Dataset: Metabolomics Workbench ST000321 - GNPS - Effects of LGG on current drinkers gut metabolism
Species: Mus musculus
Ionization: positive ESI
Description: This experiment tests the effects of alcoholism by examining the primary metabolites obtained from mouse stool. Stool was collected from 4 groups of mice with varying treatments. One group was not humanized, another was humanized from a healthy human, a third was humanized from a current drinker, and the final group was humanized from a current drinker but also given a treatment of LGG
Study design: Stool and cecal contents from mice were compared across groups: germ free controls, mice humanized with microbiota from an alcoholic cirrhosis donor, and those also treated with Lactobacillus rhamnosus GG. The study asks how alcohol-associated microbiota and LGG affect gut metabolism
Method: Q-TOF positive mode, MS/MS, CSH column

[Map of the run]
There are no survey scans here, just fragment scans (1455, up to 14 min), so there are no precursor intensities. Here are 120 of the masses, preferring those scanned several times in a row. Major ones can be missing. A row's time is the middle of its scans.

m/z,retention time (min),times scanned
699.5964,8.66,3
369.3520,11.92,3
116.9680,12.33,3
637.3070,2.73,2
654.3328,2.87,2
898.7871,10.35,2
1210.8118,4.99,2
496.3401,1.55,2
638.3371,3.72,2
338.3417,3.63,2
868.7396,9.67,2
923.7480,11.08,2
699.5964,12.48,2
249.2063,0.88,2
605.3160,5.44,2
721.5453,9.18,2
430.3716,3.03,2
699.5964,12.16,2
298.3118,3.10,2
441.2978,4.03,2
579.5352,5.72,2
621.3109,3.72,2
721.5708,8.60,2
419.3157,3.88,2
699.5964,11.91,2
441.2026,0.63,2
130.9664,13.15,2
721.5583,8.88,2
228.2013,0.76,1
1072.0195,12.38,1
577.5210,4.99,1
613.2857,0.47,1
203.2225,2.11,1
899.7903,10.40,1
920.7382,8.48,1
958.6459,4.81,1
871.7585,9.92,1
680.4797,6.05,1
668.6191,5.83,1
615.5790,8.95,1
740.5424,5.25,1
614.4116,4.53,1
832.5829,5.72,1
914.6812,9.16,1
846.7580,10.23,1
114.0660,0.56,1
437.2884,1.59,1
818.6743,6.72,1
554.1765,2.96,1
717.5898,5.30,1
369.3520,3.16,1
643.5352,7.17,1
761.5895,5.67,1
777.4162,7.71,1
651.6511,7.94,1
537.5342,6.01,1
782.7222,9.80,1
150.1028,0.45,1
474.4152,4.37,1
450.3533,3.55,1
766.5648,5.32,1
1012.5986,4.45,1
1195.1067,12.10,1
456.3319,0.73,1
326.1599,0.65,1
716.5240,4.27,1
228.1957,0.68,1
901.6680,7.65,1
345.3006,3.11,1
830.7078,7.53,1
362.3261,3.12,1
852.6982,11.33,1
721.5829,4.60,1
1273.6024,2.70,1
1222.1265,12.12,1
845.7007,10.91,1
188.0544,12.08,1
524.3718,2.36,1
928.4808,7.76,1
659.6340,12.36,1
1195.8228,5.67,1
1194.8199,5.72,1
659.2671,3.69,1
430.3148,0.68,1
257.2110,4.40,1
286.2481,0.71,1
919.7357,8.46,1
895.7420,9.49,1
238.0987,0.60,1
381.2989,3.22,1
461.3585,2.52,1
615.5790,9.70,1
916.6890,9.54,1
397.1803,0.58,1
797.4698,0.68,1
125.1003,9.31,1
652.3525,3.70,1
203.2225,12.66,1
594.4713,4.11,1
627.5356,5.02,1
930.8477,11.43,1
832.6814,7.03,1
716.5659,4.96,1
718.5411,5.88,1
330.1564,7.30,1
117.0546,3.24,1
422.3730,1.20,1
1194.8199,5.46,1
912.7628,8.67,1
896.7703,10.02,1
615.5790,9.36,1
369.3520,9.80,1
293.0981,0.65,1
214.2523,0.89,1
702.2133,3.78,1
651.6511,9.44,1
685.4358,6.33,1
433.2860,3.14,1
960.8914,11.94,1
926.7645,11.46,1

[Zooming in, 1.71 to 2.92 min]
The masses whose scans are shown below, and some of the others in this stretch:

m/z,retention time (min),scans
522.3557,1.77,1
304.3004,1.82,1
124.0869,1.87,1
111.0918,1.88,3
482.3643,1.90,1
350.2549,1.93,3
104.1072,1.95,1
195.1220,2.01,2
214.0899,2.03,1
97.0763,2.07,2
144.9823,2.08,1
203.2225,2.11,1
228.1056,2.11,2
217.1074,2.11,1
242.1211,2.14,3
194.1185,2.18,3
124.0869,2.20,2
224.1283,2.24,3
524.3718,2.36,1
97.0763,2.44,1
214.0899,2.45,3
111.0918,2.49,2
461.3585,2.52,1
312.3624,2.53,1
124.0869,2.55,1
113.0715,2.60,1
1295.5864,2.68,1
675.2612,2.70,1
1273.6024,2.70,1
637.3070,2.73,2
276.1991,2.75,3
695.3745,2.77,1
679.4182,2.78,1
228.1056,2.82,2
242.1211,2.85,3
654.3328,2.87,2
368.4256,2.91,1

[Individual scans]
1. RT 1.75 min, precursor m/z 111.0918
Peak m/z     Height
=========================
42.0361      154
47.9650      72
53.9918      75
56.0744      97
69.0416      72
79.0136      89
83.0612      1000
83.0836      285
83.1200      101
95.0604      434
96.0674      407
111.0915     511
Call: Composition C6H11N2+; not identified further. A better scan would help confirm this.

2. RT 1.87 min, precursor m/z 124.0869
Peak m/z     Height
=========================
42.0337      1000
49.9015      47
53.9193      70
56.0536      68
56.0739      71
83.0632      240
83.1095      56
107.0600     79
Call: Likely formula C6H9N3 ([M+H]+, ion C6H10N3+). A better scan would help confirm this. (p = 0.83).
Assigned peaks: 42.0337 C2H4N+ (C4H6N2 lost) | 107.0600 C6H7N2+ (NH3 lost)
Possible structures for C6H9N3 [M+H]+ (probability): 26% 2,4,6-trimethyl-1,3,5-triazine, Cc1nc(C)nc(C)n1 | 74% not listed

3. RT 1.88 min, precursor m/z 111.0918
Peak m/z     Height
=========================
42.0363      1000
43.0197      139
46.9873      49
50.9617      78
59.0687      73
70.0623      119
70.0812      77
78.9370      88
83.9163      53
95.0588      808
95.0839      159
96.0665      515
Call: Composition C6H11N2+; not identified further. Some main peaks are unassigned, so the spectrum may be mixed.

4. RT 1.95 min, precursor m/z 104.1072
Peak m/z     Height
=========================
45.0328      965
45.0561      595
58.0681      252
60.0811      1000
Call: [M]+ of C5H14NO; probably Choline, C[N+](C)(C)CCO or a near isomer. (p = 0.87).
Assigned peaks: 45.0328 C2H5O+ (C3H9N lost) | 60.0811 C3H10N+ (C2H4O lost)
Possible structures for C5H14NO [M]+ (probability): 47% Choline, C[N+](C)(C)CCO | 53% not listed

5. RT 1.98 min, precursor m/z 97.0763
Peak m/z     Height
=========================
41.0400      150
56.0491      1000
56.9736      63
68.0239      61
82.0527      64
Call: Ion formula probably C5H9N2+. (p = 0.88).
Assigned peaks: 56.0491 C3H6N+ (C2H3N lost)

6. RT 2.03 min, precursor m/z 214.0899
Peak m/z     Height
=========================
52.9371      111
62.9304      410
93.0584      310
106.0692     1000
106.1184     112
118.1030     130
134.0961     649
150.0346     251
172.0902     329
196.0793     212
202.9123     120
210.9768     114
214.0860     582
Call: Mass differences fit H2O to 196.0793. Fragments with one fitting formula: 134.0961 C9H12N+.

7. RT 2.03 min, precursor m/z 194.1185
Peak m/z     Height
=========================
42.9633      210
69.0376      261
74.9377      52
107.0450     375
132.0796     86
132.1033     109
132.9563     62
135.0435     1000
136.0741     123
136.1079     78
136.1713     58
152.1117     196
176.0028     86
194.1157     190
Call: Composition C11H16NO2+; not identified further. A better scan would help confirm this.

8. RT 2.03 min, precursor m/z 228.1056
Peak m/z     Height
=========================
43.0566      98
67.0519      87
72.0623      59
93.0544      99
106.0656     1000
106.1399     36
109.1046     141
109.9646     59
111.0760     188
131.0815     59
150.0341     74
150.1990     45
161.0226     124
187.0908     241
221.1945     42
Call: Likely formula C11H17NO2S ([M+H]+, ion C11H18NO2S+). A better scan would help confirm this. (p = 0.70).
Assigned peaks: 106.0656 C7H8N+ (C4H10O2S lost)
Possible structures for C11H17NO2S [M+H]+ (probability): 11% N-(2-propan-2-ylsulfonylethyl)aniline, CC(C)S(=O)(=O)CCNc1ccccc1 | 89% not listed

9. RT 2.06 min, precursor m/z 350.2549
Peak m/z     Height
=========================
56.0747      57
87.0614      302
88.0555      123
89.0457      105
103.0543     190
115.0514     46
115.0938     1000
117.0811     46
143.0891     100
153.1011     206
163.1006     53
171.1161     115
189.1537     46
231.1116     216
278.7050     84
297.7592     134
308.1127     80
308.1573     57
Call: Fragments with one fitting formula: 171.1161 C13H15+, 103.0543 C8H7+.

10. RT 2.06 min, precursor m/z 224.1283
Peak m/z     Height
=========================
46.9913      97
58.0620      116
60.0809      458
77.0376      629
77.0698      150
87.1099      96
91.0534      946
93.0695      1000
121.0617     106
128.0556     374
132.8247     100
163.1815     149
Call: Composition C12H18NO3+; not identified further. (p = 0.99).
Assigned peaks: 60.0809 C3H10N+ (C9H8O3 lost) | 77.0376 C6H5+ (C6H13NO3 lost) | 91.0534 C7H7+ (C5H11NO3 lost) | 93.0695 C7H9+ (C5H9NO3 lost)

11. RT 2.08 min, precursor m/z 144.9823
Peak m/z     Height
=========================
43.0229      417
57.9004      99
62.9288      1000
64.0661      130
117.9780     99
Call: Reads as inorganic or metal-containing ion. (p = 0.65)

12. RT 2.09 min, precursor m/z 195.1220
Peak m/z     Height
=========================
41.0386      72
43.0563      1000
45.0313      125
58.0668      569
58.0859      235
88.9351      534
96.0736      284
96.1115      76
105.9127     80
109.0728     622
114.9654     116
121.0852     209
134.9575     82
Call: Fragments with one fitting formula: 121.0852 C5H13O3+, 41.0386 C3H5+.

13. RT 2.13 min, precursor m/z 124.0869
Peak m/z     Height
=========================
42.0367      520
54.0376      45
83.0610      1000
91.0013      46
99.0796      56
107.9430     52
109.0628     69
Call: Composition C6H10N3+; not identified further. A better scan would help confirm this. (p = 0.98).
Assigned peaks: 83.0610 C4H7N2+ (C2H3N lost)

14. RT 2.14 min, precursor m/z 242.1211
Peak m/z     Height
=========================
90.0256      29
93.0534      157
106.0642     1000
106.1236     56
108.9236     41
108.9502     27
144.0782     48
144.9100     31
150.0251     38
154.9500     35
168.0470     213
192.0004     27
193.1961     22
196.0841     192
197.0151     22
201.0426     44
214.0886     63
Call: Ion formula probably C12H20NO2S+. The call may need more than this one scan. (p = 0.76).
Assigned peaks: 106.0642 C7H8N+ (C5H12O2S lost) | 168.0470 C8H10NOS+ (C4H10O lost) | 214.0886 C10H16NO2S+ (C2H4 lost)

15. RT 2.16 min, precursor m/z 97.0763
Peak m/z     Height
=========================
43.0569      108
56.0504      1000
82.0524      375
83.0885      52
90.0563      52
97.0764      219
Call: Ion formula probably C5H9N2+. A better scan would help confirm this.

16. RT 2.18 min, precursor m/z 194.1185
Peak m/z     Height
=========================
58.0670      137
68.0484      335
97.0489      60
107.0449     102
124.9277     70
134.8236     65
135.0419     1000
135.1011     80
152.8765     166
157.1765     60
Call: Ion formula probably C11H16NO2+. A better scan would help confirm this. Some main peaks are unassigned, so the spectrum may be mixed.

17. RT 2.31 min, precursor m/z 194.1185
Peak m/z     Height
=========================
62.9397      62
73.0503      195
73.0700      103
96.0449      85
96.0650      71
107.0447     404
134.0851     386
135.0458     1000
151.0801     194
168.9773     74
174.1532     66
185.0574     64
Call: Composition C11H16NO2+; not identified further. A better scan would help confirm this. Some main peaks are unassigned, so the spectrum may be mixed.

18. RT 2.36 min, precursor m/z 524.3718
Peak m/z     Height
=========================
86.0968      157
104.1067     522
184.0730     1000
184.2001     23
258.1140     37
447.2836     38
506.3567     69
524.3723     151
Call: [M+H]+ of LPC 18:0, C26H54NO7P (rule-based lipid annotation).
Assigned peaks: 86.0968 C5H12N+ | 104.1067 C5H14NO+ | 184.0730 C5H15NO4P+ | 524.3723 C26H55NO7P+ precursor

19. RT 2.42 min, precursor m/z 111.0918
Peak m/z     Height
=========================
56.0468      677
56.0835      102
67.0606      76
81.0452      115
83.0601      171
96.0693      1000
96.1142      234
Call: Composition C6H11N2+; not identified further. A better scan would help confirm this.

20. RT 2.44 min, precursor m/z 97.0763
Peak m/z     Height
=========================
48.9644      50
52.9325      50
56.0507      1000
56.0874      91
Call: Composition C5H9N2+; not identified further. A better scan would help confirm this.

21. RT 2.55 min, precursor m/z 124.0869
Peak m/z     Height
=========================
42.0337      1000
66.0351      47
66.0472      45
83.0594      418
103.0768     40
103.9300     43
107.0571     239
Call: Composition C6H10N3+; not identified further. (p = 1.00).
Assigned peaks: 42.0337 C2H4N+ (C4H6N2 lost) | 83.0594 C4H7N2+ (C2H3N lost)

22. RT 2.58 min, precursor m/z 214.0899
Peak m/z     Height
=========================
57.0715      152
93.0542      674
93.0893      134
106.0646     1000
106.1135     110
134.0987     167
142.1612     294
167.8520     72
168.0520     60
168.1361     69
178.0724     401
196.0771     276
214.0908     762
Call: Mass differences fit H2O to 196.0771. Fragments with one fitting formula: 106.0646 C7H8N+, 93.0542 C3H9O3+.

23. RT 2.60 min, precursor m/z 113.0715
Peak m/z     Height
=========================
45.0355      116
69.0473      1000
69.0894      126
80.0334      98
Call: Ion formula probably C5H9N2O+. A better scan would help confirm this. Some main peaks are unassigned, so the spectrum may be mixed.

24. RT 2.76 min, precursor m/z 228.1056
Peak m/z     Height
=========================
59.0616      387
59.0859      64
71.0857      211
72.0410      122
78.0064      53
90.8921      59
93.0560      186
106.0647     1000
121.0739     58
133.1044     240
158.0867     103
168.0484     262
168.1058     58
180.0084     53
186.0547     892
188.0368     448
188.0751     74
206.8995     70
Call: Ion formula probably C11H18NO2S+. A better scan would help confirm this.

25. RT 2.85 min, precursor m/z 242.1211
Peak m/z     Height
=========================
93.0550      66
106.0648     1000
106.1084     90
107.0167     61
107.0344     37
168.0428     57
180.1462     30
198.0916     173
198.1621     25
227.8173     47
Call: Likely formula C12H19NO2S ([M+H]+, ion C12H20NO2S+). A better scan would help confirm this. (p = 0.90).
Assigned peaks: 106.0648 C7H8N+ (C5H12O2S lost) | 107.0167 C3H7O2S+ (C9H13N lost)

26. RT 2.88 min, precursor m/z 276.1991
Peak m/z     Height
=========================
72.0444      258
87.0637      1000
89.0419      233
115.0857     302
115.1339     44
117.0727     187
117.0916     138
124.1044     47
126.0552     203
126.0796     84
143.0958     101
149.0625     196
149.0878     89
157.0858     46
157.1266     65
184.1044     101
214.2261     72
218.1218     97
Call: Fragments with one fitting formula: 72.0444 C3H6NO+.

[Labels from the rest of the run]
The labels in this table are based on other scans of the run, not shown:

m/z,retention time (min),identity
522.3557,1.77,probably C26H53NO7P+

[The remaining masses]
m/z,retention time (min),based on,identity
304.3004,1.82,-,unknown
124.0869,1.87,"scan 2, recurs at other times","probably C6H9N3 [M+H]+ (perhaps background, or a peak's tail)"
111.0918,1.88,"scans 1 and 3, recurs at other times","probably C6H11N2+ (perhaps background, or a peak's tail)"
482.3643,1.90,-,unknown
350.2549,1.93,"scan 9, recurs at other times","unknown (perhaps background, or a peak's tail)"
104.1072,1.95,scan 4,"likely Choline or an isomer, C5H14NO [M]+"
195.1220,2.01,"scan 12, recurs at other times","unknown (perhaps background, or a peak's tail)"
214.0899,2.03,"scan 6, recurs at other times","unknown (perhaps background, or a peak's tail)"
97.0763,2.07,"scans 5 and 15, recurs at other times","tentatively C5H9N2+ (perhaps background, or a peak's tail)"
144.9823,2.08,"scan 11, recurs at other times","probably an inorganic or metal-containing ion (perhaps background, or a peak's tail)"
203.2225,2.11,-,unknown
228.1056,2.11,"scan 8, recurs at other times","probably C11H17NO2S [M+H]+ (perhaps background, or a peak's tail)"
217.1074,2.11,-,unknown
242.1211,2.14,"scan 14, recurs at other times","tentatively C12H20NO2S+ (perhaps background, or a peak's tail)"
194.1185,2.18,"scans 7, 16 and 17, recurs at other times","probably C11H16NO2+ (perhaps background, or a peak's tail)"
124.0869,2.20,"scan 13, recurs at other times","probably C6H10N3+ (perhaps background, or a peak's tail)"
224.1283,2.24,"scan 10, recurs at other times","C12H18NO3+ (perhaps background, or a peak's tail)"
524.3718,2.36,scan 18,"LPC 18:0, C26H54NO7P [M+H]+"
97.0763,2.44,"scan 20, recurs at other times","probably C5H9N2+ (perhaps background, or a peak's tail)"
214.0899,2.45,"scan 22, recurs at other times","unknown (perhaps background, or a peak's tail)"
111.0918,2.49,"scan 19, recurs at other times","probably C6H11N2+ (perhaps background, or a peak's tail)"
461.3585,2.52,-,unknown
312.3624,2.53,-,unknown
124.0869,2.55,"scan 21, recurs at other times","C6H10N3+ (perhaps background, or a peak's tail)"
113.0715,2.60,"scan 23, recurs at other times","tentatively C5H9N2O+ (the spectrum may be mixed) (perhaps background, or a peak's tail)"
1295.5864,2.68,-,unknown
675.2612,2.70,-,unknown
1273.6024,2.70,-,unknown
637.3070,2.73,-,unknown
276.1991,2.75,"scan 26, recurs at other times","unknown (perhaps background, or a peak's tail)"
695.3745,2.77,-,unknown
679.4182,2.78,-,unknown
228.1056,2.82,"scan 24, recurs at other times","tentatively C11H18NO2S+ (perhaps background, or a peak's tail)"
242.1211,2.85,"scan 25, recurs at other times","probably C12H19NO2S [M+H]+ (perhaps background, or a peak's tail)"
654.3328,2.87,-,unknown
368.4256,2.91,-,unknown